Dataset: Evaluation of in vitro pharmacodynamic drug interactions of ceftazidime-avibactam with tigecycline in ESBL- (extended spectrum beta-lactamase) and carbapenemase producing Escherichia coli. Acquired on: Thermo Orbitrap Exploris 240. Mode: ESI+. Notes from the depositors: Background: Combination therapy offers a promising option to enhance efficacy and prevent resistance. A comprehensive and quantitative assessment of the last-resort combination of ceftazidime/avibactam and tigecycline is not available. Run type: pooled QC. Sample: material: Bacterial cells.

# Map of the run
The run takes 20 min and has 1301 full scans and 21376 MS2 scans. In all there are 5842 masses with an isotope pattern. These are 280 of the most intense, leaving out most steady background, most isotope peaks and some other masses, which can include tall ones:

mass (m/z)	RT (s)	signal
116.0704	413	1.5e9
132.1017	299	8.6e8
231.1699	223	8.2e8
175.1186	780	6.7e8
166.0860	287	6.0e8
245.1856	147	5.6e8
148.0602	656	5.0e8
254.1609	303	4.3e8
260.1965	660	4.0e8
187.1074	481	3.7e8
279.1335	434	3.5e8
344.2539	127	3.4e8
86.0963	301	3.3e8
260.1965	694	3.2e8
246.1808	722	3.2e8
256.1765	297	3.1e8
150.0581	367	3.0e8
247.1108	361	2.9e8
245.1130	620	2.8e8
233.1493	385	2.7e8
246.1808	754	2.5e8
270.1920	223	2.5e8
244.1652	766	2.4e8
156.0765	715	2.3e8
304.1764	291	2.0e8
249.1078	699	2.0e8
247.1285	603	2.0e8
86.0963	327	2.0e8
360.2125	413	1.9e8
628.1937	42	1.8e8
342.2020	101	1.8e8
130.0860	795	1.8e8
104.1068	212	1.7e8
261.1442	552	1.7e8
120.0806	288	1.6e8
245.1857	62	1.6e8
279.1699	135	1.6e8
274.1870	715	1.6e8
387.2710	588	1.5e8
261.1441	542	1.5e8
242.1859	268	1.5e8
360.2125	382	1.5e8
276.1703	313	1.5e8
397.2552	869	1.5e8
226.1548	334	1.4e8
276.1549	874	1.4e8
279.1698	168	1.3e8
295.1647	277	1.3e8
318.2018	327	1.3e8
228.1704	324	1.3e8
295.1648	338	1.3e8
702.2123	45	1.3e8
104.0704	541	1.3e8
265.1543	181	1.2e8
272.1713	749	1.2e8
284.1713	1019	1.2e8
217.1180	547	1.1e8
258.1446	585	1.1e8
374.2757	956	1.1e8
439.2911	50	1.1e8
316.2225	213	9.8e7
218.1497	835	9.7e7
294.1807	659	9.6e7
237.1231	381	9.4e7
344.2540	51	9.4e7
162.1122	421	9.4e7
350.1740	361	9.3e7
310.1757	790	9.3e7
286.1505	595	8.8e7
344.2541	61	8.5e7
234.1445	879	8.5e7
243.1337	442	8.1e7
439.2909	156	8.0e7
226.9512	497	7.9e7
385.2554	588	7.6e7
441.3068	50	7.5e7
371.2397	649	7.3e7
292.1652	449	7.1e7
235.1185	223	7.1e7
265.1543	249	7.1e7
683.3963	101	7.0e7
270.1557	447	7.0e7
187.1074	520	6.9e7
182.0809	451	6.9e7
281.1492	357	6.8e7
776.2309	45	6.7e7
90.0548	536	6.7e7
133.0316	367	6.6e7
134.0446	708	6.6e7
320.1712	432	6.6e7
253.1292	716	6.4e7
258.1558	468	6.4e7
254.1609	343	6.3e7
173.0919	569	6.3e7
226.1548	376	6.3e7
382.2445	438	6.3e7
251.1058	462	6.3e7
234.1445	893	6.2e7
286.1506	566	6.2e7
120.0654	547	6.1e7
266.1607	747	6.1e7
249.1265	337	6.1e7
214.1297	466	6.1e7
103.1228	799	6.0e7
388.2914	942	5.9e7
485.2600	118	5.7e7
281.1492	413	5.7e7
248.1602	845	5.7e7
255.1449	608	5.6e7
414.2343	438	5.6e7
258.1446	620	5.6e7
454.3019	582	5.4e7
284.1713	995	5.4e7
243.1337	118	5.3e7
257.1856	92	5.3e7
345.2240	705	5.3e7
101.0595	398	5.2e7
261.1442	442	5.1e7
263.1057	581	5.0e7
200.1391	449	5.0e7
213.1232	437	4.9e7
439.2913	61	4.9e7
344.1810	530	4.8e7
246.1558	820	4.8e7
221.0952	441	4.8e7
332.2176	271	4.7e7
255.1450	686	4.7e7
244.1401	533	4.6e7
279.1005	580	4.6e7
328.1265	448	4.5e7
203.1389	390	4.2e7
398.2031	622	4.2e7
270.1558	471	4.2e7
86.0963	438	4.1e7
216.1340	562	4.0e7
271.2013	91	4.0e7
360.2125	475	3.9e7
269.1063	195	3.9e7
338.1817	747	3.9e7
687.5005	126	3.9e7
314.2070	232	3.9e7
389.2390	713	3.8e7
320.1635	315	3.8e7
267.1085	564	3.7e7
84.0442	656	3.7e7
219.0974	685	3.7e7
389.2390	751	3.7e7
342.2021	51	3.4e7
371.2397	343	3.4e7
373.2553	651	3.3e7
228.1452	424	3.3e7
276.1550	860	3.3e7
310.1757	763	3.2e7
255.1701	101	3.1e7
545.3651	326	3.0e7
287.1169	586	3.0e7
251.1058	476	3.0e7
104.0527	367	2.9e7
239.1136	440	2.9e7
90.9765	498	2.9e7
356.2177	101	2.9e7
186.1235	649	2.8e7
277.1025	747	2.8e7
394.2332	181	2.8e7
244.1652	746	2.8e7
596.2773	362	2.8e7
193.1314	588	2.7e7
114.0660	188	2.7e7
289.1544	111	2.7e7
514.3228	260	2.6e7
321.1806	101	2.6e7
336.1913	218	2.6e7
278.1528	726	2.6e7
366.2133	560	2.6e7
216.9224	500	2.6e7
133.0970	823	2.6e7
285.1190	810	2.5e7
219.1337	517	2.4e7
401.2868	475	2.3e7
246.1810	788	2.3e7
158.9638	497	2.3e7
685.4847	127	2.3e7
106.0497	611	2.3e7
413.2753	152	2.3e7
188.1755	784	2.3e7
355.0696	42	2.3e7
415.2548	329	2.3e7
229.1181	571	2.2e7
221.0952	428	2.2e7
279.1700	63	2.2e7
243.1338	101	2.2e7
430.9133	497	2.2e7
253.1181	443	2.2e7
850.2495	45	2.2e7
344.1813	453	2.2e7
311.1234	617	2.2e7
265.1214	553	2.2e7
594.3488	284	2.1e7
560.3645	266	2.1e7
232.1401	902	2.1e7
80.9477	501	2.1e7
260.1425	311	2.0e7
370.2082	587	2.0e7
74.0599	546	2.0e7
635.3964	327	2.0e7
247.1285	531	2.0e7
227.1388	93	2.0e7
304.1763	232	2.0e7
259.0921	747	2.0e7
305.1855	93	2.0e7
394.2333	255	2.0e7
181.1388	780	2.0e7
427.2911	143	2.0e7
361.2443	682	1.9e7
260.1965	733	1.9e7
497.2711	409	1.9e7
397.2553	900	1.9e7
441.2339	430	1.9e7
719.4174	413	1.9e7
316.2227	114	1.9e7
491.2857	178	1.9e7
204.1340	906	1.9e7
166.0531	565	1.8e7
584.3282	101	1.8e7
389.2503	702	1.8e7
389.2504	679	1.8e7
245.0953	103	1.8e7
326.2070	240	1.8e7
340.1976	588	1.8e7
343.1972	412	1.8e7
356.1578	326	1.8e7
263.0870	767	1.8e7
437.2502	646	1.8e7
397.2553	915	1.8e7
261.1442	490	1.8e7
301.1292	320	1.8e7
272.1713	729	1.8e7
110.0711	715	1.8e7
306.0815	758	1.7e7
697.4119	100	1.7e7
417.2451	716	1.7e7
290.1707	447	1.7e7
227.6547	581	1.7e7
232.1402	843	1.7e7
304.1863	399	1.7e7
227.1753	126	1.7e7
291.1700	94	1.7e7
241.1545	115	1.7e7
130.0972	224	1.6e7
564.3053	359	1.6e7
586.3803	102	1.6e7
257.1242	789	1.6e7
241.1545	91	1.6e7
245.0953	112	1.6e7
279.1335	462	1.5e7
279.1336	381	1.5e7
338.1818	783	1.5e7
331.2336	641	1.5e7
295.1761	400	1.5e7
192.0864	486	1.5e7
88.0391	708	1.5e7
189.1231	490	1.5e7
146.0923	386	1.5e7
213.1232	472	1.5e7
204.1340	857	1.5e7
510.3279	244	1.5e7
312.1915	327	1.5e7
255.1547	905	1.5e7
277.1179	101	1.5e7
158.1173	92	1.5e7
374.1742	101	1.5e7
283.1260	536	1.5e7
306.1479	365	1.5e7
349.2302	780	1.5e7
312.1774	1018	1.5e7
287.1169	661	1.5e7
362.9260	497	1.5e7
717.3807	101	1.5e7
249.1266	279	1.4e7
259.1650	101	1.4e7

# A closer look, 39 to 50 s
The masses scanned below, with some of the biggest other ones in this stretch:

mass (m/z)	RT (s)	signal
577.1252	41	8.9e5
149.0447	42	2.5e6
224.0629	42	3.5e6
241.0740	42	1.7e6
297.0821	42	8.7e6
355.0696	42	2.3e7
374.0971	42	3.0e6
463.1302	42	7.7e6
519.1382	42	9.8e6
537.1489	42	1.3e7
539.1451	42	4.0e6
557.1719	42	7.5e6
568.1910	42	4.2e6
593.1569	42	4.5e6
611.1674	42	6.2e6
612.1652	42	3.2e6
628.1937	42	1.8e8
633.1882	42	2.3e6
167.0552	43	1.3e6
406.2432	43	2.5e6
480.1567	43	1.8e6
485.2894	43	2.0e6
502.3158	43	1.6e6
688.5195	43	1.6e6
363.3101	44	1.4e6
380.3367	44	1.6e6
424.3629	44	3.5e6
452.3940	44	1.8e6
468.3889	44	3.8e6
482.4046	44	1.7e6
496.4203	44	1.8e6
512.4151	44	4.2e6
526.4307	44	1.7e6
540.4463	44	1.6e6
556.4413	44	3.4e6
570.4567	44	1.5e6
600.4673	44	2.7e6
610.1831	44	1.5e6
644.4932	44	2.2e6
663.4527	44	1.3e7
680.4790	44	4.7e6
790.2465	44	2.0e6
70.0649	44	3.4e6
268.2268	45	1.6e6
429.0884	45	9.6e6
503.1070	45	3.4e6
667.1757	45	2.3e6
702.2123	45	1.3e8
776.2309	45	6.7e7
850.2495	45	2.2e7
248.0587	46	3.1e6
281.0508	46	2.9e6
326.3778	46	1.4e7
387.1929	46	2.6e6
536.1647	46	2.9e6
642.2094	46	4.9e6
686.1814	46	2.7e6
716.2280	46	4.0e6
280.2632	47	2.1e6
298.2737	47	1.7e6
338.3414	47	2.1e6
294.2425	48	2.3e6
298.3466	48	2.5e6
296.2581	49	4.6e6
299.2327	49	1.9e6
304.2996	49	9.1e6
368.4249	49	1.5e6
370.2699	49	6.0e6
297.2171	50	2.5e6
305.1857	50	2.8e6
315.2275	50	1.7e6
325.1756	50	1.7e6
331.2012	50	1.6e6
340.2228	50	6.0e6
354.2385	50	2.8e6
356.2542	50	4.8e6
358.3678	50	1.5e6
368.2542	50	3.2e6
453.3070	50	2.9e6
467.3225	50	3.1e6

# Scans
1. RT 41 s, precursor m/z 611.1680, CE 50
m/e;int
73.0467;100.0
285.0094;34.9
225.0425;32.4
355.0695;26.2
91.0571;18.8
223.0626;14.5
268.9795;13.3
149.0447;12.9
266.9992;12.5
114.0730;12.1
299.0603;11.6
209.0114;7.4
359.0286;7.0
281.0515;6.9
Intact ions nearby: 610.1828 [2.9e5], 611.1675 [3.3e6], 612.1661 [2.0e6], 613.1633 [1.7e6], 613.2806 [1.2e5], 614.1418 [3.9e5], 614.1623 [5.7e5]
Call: Reads as siloxane background ion.

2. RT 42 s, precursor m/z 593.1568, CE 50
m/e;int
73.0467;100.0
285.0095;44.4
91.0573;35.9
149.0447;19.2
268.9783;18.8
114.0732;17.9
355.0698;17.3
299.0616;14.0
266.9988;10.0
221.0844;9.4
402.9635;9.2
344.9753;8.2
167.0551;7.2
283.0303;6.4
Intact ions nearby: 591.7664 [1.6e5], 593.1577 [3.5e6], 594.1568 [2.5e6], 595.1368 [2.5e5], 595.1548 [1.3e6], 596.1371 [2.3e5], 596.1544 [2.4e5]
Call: Reads as siloxane background ion.

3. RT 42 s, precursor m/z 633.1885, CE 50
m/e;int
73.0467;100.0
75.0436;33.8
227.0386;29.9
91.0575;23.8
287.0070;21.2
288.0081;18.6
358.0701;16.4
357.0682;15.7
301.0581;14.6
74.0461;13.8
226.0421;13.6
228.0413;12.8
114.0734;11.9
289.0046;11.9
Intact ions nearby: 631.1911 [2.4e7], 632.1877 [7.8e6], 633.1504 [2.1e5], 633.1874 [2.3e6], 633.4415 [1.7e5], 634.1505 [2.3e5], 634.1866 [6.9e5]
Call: Low-mass fragments fit 75.0436 C3H7O2+. No confident formula. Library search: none.

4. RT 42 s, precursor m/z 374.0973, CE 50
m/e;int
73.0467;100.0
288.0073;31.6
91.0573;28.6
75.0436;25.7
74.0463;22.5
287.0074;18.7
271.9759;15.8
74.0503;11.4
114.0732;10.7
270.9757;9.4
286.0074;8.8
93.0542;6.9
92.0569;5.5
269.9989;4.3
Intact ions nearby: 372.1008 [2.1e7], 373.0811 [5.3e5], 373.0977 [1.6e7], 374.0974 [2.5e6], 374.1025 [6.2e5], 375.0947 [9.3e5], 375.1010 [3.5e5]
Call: Low-mass fragments fit 93.0542 C3H9O3+, 75.0436 C3H7O2+. No confident formula. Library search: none.

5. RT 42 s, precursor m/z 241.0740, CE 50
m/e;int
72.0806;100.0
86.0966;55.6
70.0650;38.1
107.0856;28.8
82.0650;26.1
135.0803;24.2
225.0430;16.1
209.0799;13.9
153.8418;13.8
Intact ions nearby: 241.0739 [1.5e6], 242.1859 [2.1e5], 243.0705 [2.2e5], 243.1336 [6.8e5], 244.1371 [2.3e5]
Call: Low-mass fragments fit 135.0803 C9H11O+, 107.0856 C8H11+, 86.0966 C5H12N+, 82.0650 C5H8N+, 72.0806 C4H10N+, 70.0650 C4H8N+. Commonly read as 86.0966 (leucine or isoleucine immonium), 70.0650 (proline immonium), though other structures fit. Formula candidates: C11H14ClN2O2+ 0.17. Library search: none.

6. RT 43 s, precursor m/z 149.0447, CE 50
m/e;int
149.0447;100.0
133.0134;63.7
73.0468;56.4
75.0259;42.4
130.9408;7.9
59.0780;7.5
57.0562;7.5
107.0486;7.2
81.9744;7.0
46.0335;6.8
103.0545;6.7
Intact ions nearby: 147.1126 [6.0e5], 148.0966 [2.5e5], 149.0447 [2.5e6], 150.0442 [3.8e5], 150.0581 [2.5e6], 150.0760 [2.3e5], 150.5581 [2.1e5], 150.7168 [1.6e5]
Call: Ion formula probably C5H9O5+. Possibly formed in the source.

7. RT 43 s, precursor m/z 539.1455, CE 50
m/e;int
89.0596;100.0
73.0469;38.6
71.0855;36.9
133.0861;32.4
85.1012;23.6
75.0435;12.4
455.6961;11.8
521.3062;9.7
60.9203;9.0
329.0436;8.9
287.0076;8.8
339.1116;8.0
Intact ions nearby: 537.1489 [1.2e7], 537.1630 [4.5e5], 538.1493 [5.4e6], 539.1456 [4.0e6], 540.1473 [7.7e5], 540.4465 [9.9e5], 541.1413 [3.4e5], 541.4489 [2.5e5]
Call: Low-mass fragments fit 133.0861 C6H13O3+, 89.0596 C4H9O2+, 85.1012 C6H13+, 75.0435 C3H7O2+, 71.0855 C5H11+. Commonly read as 133.0861 (polyethylene glycol unit), 89.0596 (polyethylene glycol unit), though other structures fit. No confident formula. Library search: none.

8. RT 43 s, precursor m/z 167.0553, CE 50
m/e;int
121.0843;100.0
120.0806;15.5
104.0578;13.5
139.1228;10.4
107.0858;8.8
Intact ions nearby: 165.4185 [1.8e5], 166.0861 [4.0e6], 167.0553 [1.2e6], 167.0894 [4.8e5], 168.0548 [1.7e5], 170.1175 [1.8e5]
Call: No confident formula. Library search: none.

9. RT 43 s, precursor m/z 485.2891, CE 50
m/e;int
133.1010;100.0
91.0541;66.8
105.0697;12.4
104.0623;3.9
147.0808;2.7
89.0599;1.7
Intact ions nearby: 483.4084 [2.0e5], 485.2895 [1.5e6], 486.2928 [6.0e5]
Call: Likely CCCc1ccc(C2OC(C(O)CO)C3OC(c4ccc(CCC)cc4)OC(CCC)C3O2)cc1 (C29H40O6, [M+H]+). Class: Benzene and substituted derivatives.
Fragment ions:
- 133.1010 C10H13+
- 105.0697 C8H9+
- 91.0541 C7H7+ benzyl/tropylium
Possible structures for C29H40O6 [M+H]+ (probability):
- CCCc1ccc(C2OC(C(O)CO)C3OC(c4ccc(CCC)cc4)OC(CCC)C3O2)cc1 (87%)
- something else (13%)

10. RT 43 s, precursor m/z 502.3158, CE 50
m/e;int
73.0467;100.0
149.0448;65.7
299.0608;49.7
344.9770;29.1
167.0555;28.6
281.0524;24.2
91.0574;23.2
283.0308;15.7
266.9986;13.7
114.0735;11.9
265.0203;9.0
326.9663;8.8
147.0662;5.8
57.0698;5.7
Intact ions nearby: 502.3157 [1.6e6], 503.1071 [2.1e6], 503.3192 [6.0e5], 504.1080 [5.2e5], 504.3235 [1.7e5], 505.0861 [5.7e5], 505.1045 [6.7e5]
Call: Elutes with scan 9, and together they fit one molecule, C29H40O6, as [M+H]+ there and [M+NH4]+ here. Without that clue: Low-mass fragments fit 147.0662 C7H7N4+, 57.0698 C4H9+. No confident formula. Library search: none.

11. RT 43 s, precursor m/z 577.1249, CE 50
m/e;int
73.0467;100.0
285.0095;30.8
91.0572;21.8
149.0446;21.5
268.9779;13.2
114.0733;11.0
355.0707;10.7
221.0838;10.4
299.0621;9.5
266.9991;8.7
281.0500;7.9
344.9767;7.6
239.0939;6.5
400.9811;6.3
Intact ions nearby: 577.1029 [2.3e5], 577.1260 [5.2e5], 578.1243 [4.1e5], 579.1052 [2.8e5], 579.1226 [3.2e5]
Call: Reads as siloxane background ion.

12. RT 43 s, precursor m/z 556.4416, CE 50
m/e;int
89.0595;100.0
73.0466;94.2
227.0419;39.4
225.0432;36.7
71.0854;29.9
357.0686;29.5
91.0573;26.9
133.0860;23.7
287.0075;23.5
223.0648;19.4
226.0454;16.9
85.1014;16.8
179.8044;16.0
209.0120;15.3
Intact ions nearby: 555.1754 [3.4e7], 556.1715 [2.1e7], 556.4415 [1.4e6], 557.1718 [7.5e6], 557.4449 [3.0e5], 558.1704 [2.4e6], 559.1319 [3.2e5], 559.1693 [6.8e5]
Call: Tentatively Octaethylene glycol monododecyl ether, CCCCCCCCCCCCOCCOCCOCCOCCOCCOCCOCCOCCO or a related isomer (C28H58O9, [M+NH4]+). The spectrum may be mixed.

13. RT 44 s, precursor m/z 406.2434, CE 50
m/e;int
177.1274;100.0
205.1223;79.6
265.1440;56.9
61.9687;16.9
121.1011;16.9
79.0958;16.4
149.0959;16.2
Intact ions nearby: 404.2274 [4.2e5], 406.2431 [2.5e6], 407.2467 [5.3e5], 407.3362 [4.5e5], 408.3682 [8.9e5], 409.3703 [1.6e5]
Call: Ion C19H36NO8+, likely [M+NH4]+ of C19H32O8; structure open.
Fragment ions:
- 205.1223 C13H17O2+
- 177.1274 C12H17O+
- 149.0959 C10H13O+
- 121.1011 C9H13+

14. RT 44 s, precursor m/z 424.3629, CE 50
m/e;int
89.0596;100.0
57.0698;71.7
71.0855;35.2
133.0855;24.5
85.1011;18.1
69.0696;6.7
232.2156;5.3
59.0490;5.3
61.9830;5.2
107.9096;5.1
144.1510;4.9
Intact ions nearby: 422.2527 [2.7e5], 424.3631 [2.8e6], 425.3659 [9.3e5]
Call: Tentatively Laureth-5, CCCCCCCCCCCCOCCOCCOCCOCCOCCO or a related isomer (C22H46O6, [M+NH4]+). Class: Organooxygen compounds.
Fragment ions:
- 85.1011 C6H13+
- 71.0855 C5H11+
- 69.0696 C5H9+
- 59.0490 C3H7O+
- 57.0698 C4H9+

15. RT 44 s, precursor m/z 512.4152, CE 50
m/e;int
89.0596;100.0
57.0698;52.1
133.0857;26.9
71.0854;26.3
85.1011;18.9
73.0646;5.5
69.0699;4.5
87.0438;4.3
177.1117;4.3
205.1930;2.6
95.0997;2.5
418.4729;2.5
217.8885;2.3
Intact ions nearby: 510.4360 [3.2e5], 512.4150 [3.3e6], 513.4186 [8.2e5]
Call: Tentatively Dodecylheptaglycol, CCCCCCCCCCCCOCCOCCOCCOCCOCCOCCOCCO or a related isomer (C26H54O8, [M+NH4]+). Class: Organooxygen compounds.
Fragment ions:
- 177.1117 C8H17O4+
- 133.0857 C6H13O3+
- 89.0596 C4H9O2+
- 87.0438 C4H7O2+
- 85.1011 C6H13+
- 73.0646 C4H9O+
- 71.0854 C5H11+
- 69.0699 C5H9+
- 57.0698 C4H9+

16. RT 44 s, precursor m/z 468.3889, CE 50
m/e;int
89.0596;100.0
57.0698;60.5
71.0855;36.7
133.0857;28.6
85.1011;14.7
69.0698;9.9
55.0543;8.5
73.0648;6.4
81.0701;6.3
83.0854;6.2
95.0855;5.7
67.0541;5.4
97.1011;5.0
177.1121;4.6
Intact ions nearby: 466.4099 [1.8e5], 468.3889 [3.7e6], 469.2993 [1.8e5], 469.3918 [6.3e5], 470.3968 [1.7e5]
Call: Tentatively Hexaethylene glycol monododecyl ether, CCCCCCCCCCCCOCCOCCOCCOCCOCCOCCO or a related isomer (C24H50O7, [M+NH4]+). Class: Organooxygen compounds.
Fragment ions:
- 97.1011 C7H13+
- 95.0855 C7H11+
- 85.1011 C6H13+
- 83.0854 C6H11+
- 81.0701 C6H9+
- 73.0648 C4H9O+
- 71.0855 C5H11+
- 69.0698 C5H9+
- 67.0541 C5H7+
- 57.0698 C4H9+
- 55.0543 C4H7+

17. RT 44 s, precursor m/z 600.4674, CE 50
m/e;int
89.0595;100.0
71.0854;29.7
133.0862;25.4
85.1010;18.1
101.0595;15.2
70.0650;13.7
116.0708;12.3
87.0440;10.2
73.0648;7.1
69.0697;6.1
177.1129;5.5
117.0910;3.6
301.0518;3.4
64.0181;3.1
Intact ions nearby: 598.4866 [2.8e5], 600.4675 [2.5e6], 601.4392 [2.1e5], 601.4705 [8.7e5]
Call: The ion is C30H66NO10+. Class: Organooxygen compounds.
Fragment ions:
- 177.1129 C8H17O4+
- 133.0862 C6H13O3+
- 101.0595 C5H9O2+
- 89.0595 C4H9O2+
- 87.0440 C4H7O2+
- 85.1010 C6H13+
- 73.0648 C4H9O+
- 71.0854 C5H11+
- 69.0697 C5H9+

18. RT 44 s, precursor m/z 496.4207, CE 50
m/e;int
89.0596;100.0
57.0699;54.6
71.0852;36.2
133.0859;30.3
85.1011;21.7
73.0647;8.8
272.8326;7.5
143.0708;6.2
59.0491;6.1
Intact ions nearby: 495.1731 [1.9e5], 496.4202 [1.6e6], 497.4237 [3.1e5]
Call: Tentatively 3,6,9,12,15,18-Hexaoxadotriacontan-1-ol, CCCCCCCCCCCCCCOCCOCCOCCOCCOCCOCCO or a related isomer (C26H54O7, [M+NH4]+). Class: Organooxygen compounds.
Fragment ions:
- 143.0708 C7H11O3+
- 85.1011 C6H13+
- 73.0647 C4H9O+
- 71.0852 C5H11+
- 59.0491 C3H7O+
- 57.0699 C4H9+

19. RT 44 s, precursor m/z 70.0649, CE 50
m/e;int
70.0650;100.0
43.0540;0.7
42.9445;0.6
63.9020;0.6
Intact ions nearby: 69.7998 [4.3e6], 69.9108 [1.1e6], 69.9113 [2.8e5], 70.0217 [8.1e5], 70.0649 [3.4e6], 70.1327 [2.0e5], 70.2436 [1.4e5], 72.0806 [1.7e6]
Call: The ion is C4H8N+. This scan alone may not settle the call. The spectrum may be mixed.

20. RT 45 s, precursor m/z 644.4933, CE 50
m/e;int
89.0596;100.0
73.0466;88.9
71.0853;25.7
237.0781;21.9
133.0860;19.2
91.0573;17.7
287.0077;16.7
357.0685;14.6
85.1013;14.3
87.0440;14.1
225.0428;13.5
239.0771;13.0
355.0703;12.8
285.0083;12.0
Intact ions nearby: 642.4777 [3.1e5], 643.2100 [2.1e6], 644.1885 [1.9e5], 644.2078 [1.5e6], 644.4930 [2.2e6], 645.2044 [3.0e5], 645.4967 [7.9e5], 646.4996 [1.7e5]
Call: Tentatively CCCCCCCCCCCCOCCOCCOCCOCCOCCOCCOCCOCCOCCOCCO or a related isomer (C32H66O11, [M+NH4]+).

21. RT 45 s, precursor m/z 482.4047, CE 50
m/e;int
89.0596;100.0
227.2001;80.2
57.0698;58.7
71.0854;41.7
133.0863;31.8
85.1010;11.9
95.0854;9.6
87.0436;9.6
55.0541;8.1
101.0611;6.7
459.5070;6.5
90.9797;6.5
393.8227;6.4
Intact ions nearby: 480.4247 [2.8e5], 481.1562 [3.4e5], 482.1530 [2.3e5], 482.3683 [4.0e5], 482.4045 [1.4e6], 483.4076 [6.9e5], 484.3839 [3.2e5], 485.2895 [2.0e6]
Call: Ion C25H56NO7+, likely [M+NH4]+ of C25H52O7; structure open.
Fragment ions:
- 227.2001 C14H27O2+
- 95.0854 C7H11+
- 87.0436 C4H7O2+
- 85.1010 C6H13+
- 71.0854 C5H11+
- 57.0698 C4H9+
- 55.0541 C4H7+
Possible structures for C25H52O7 [M+NH4]+ (probability):
- CCCCCCCCCCCCCOCCOCCOCCOCCOCCOCCO (46%)
- CC(C)CCCCCCCCCCOCCOCCOCCOCCOCCOCCO (4%)
- something else (50%)

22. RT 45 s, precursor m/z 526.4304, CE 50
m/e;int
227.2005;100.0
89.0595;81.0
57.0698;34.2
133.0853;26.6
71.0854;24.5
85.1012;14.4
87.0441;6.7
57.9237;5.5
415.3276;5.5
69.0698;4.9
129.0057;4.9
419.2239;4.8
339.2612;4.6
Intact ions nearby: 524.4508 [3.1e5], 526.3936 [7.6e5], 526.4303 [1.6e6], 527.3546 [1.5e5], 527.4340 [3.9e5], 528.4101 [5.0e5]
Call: Ion C27H60NO8+, likely [M+NH4]+ of C27H56O8; structure open. Class: Organooxygen compounds.
Fragment ions:
- 227.2005 C14H27O2+
- 87.0441 C4H7O2+
- 85.1012 C6H13+
- 71.0854 C5H11+
- 69.0698 C5H9+
- 57.0698 C4H9+
Possible structures for C27H56O8 [M+NH4]+ (probability):
- CCCCCCCCCCCCCOCCOCCOCCOCCOCCOCCOCCO (45%)
- CC(C)CCCCCCCCCCOCCOCCOCCOCCOCCOCCOCCO (8%)
- CCCCCCCCCCCOCCOCCOCCOCCOCCOCCOCCOCC (in silico) (4%)
- CCCCCCCCCCCCOCC(C)OCCOCCOCCOCCOCCOCCO (3%)
- something else (40%)

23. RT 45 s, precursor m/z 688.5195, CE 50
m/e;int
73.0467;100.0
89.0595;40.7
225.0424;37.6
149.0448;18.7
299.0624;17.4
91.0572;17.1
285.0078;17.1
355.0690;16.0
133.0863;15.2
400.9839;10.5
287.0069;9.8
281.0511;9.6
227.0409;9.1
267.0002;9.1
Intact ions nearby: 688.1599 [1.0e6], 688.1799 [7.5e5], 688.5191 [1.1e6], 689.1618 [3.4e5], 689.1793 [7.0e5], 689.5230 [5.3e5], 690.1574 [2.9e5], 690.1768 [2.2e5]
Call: Reads as siloxane background ion. The spectrum may be mixed.

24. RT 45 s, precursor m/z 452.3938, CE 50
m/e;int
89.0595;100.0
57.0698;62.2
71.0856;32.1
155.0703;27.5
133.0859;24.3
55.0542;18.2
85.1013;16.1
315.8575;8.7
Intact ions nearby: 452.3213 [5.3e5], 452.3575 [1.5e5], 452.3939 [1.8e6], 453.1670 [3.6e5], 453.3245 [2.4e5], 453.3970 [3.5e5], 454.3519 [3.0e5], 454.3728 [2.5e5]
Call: Ion C24H54NO6+, likely [M+NH4]+ of C24H50O6; structure open. Class: Organooxygen compounds.
Fragment ions:
- 155.0703 C8H11O3+
- 85.1013 C6H13+
- 71.0856 C5H11+
- 57.0698 C4H9+
- 55.0542 C4H7+
Possible structures for C24H50O6 [M+NH4]+ (probability):
- CCCCCCCCCCCCCCOCCOCCOCCOCCOCCO (46%)
- something else (54%)

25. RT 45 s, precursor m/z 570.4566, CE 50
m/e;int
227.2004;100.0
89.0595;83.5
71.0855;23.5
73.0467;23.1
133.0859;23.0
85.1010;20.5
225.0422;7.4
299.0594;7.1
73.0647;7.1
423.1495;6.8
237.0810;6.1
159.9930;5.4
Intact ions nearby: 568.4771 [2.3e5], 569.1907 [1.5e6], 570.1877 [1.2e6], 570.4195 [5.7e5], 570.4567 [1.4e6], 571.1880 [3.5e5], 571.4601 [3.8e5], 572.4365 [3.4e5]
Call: Ion C29H64NO9+, likely [M+NH4]+ of C29H60O9; structure open.
Fragment ions:
- 227.2004 C14H27O2+
- 133.0859 C6H13O3+
- 89.0595 C4H9O2+
- 85.1010 C6H13+
- 73.0647 C4H9O+
- 71.0855 C5H11+
Possible structures for C29H60O9 [M+NH4]+ (probability):
- CCCCCCCCCCCCCOCCOCCOCCOCCOCCOCCOCCOCCO (26%)
- CC(C)CCCCCCCCCCOCCOCCOCCOCCOCCOCCOCCOCCO (6%)
- CCCCCCCCCCOCCOCCOCCOCCOCCOCCOCCOCCOC(C)C (5%)
- CCCCCCCCCCCOCCOCCOCCOCCOCCOCCOCCOCCOCC (in silico) (3%)
- something else (60%)

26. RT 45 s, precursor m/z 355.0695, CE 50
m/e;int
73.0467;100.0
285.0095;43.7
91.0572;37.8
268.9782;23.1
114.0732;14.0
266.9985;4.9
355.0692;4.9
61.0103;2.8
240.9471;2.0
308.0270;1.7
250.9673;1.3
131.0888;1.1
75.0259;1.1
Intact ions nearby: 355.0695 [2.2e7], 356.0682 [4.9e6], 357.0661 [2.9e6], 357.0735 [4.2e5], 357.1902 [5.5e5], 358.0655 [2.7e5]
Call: Reads as siloxane background ion.

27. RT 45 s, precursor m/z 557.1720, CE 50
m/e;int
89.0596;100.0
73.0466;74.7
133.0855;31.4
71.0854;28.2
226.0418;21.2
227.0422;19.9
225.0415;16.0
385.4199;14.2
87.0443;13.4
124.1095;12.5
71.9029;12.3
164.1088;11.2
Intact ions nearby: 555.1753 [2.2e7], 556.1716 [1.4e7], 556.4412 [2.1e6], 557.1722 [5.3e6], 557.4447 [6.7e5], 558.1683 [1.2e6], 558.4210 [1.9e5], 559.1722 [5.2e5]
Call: Low-mass fragments fit 133.0855 C6H13O3+, 89.0596 C4H9O2+, 87.0443 C4H7O2+, 71.0854 C5H11+. Commonly read as 133.0855 (polyethylene glycol unit), 89.0596 (polyethylene glycol unit), though other structures fit. No confident formula. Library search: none.

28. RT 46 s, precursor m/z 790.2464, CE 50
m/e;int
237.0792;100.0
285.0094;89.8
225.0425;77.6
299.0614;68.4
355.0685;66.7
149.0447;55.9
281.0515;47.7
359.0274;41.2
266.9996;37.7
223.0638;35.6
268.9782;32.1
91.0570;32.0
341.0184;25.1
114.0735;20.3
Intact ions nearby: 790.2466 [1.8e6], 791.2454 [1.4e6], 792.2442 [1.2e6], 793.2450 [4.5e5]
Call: Low-mass fragments fit 149.0447 C5H9O5+. No confident formula. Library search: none.

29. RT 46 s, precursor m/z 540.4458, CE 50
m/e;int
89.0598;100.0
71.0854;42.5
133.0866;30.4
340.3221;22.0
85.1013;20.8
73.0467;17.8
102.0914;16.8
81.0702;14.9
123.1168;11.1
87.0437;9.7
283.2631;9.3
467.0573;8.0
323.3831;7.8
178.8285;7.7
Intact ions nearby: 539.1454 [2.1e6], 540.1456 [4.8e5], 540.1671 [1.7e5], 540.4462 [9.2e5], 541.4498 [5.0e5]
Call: Tentatively CCCCCCCCCCCCCCOCCOCCOCCOCCOCCOCCOCCO or a related isomer (C28H58O8, [M+NH4]+).
Fragment ions:
- 283.2631 C18H35O2+
- 123.1168 C9H15+
- 87.0437 C4H7O2+
- 85.1013 C6H13+
- 81.0702 C6H9+
- 71.0854 C5H11+

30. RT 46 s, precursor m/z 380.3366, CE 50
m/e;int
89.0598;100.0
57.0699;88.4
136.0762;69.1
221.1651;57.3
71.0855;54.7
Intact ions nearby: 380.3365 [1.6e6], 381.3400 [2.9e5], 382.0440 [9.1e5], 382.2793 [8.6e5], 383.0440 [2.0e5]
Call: Tentatively 3,6,9,12-Tetraoxatetracosan-1-ol, CCCCCCCCCCCCOCCOCCOCCOCCO or a related isomer (C20H42O5, [M+NH4]+).
Fragment ions:
- 71.0855 C5H11+
- 57.0699 C4H9+

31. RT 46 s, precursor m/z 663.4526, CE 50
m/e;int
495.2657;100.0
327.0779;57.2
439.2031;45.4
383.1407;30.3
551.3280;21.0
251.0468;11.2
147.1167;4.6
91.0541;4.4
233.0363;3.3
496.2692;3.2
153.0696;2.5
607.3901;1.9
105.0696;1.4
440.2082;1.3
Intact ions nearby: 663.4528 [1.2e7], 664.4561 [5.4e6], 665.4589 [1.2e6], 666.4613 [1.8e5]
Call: Formula candidates: C42H64O4P+ 0.76. Top candidate: [M+H]+ of C42H63O4P. If C42H64O4P+: fragments: 551.3280 C34H48O4P+, 495.2657 C30H40O4P+, 439.2031 C26H32O4P+, 383.1407 C22H24O4P+, 327.0779 C18H16O4P+, 251.0468 C12H12O4P+, 147.1167 C11H15+, 91.0541 C7H7+. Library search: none.

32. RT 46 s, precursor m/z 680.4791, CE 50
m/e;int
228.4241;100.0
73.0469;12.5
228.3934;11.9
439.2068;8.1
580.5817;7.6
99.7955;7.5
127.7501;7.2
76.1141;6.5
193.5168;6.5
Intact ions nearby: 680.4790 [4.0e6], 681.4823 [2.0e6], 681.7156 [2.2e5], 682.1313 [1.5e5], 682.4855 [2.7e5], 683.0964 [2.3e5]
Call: Ion formula probably C42H67NO4P+. This scan alone may not settle the call. Much of the strong signal is not assigned to this ion.

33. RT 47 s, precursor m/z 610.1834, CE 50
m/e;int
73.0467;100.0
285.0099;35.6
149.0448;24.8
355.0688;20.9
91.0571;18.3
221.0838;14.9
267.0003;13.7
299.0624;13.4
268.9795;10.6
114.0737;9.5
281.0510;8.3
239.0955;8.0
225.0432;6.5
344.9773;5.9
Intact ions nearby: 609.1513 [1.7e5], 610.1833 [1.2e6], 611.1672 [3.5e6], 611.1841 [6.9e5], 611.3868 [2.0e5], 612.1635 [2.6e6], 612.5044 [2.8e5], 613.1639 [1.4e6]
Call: Reads as siloxane background ion.

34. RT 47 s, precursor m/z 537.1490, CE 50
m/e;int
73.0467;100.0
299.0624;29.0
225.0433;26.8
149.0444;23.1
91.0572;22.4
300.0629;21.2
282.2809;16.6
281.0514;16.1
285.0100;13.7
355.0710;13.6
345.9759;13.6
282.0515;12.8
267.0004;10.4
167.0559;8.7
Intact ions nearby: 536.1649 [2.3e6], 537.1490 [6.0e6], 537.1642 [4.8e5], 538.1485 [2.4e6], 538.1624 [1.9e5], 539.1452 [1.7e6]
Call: Low-mass fragments fit 167.0559 C6H7N4O2+, 149.0444 C5H9O5+. No confident formula. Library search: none.

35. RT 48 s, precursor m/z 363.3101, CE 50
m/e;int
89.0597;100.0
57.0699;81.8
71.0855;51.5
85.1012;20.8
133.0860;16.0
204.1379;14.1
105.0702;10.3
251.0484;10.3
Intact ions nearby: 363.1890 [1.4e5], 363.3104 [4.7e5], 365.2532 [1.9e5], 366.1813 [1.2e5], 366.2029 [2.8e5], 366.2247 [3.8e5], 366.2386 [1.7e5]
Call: Elutes with scan 30, and together they fit one molecule, C20H42O5, as [M+NH4]+ there and [M+H]+ here. [M+H]+ of C20H42O5; probably 3,6,9,12-Tetraoxatetracosan-1-ol, CCCCCCCCCCCCOCCOCCOCCOCCO or a near isomer. Class: Organooxygen compounds.
Fragment ions:
- 105.0702 C8H9+
- 85.1012 C6H13+
- 71.0855 C5H11+
- 57.0699 C4H9+

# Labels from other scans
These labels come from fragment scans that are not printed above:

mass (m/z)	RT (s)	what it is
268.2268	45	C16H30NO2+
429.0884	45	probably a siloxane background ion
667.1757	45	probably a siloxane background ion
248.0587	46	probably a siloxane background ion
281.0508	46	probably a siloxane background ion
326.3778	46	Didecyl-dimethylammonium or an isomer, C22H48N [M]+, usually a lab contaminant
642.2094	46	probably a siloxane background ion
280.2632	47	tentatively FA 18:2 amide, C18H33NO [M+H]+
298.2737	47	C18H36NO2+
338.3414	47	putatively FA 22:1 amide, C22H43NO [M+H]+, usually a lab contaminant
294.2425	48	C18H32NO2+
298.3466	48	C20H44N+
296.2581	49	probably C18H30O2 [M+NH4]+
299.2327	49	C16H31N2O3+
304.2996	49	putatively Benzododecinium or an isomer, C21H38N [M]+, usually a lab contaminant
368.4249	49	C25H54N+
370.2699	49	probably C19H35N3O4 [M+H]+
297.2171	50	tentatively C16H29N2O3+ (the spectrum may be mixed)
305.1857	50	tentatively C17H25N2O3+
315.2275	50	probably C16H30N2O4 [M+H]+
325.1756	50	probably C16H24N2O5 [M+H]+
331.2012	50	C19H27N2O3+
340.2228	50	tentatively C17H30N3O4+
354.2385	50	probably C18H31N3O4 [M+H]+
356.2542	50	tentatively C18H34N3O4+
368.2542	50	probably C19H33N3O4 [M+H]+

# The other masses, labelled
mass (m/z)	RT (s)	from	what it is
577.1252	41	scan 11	probably a siloxane background ion
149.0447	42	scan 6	tentatively C5H9O5+
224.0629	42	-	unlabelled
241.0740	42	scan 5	unlabelled
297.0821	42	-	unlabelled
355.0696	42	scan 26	probably a siloxane background ion
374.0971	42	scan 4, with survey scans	probably an isotope peak of 371.1009
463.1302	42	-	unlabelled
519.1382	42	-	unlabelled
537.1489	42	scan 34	unlabelled
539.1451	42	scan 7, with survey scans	probably an isotope peak of 537.1489
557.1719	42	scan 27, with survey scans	probably an isotope peak of 554.1752
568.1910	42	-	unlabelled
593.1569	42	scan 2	probably a siloxane background ion
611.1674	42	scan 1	probably a siloxane background ion
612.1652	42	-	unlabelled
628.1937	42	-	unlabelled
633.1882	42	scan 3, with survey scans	probably an isotope peak of 632.1879
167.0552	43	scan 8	unlabelled
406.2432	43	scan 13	probably C19H32O8 [M+NH4]+
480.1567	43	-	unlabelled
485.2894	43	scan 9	likely CCCc1ccc(C2OC(C(O)CO)C3OC(c4ccc(CCC)cc4)OC(CCC)C3O2)cc1, C29H40O6 [M+H]+
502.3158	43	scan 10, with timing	probably [M+NH4]+ of the molecule that gives 485.2894 (C29H40O6)
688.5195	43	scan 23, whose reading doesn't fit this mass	probably an ethoxylated polymer, one of a series with steps of C2H4O
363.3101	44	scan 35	likely 3,6,9,12-Tetraoxatetracosan-1-ol or an isomer, C20H42O5 [M+H]+, usually a lab contaminant
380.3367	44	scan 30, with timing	probably [M+NH4]+ of the molecule that gives 363.3101 (likely 3,6,9,12-Tetraoxatetracosan-1-ol or an isomer), usually a lab contaminant
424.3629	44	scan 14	tentatively Laureth-5 or an isomer, C22H46O6 [M+NH4]+, usually a lab contaminant
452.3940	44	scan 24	probably C24H50O6 [M+NH4]+
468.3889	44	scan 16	tentatively Hexaethylene glycol monododecyl ether or an isomer, C24H50O7 [M+NH4]+, usually a lab contaminant
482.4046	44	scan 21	probably C25H52O7 [M+NH4]+
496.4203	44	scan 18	tentatively 3,6,9,12,15,18-Hexaoxadotriacontan-1-ol or an isomer, C26H54O7 [M+NH4]+, usually a lab contaminant
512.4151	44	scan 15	tentatively Dodecylheptaglycol or an isomer, C26H54O8 [M+NH4]+, usually a lab contaminant
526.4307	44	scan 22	probably C27H56O8 [M+NH4]+
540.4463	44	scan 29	tentatively CCCCCCCCCCCCCCOCCOCCOCCOCCOCCOCCOCCO or an isomer, C28H58O8 [M+NH4]+, usually a lab contaminant
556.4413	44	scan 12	tentatively Octaethylene glycol monododecyl ether or an isomer, C28H58O9 [M+NH4]+ (the spectrum may be mixed), usually a lab contaminant
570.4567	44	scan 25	probably C29H60O9 [M+NH4]+
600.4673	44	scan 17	C30H66NO10+, in a PEG-type series, so probably a contaminant
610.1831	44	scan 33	probably a siloxane background ion
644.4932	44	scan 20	tentatively CCCCCCCCCCCCOCCOCCOCCOCCOCCOCCOCCOCCOCCOCCO or an isomer, C32H66O11 [M+NH4]+, usually a lab contaminant
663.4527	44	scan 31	unlabelled
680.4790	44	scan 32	tentatively C42H67NO4P+ (the spectrum may be mixed)
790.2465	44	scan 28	unlabelled
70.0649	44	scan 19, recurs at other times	probably C4H8N+ (the spectrum may be mixed) (perhaps background, or a peak's tail)
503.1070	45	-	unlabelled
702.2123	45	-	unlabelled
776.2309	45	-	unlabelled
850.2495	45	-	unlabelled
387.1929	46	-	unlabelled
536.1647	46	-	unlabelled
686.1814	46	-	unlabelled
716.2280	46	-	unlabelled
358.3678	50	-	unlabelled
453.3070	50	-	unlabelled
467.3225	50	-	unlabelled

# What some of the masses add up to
- At 43 s, 2 masses probably come from one molecule, likely CCCc1ccc(C2OC(C(O)CO)C3OC(c4ccc(CCC)cc4)OC(CCC)C3O2)cc1 (C29H40O6): 485.2894 [M+H]+ and 502.3158 [M+NH4]+.
- At 44 s, 2 masses probably come from one molecule, likely 3,6,9,12-Tetraoxatetracosan-1-ol or an isomer (C20H42O5), usually a lab contaminant: 363.3101 [M+H]+ and 380.3367 [M+NH4]+.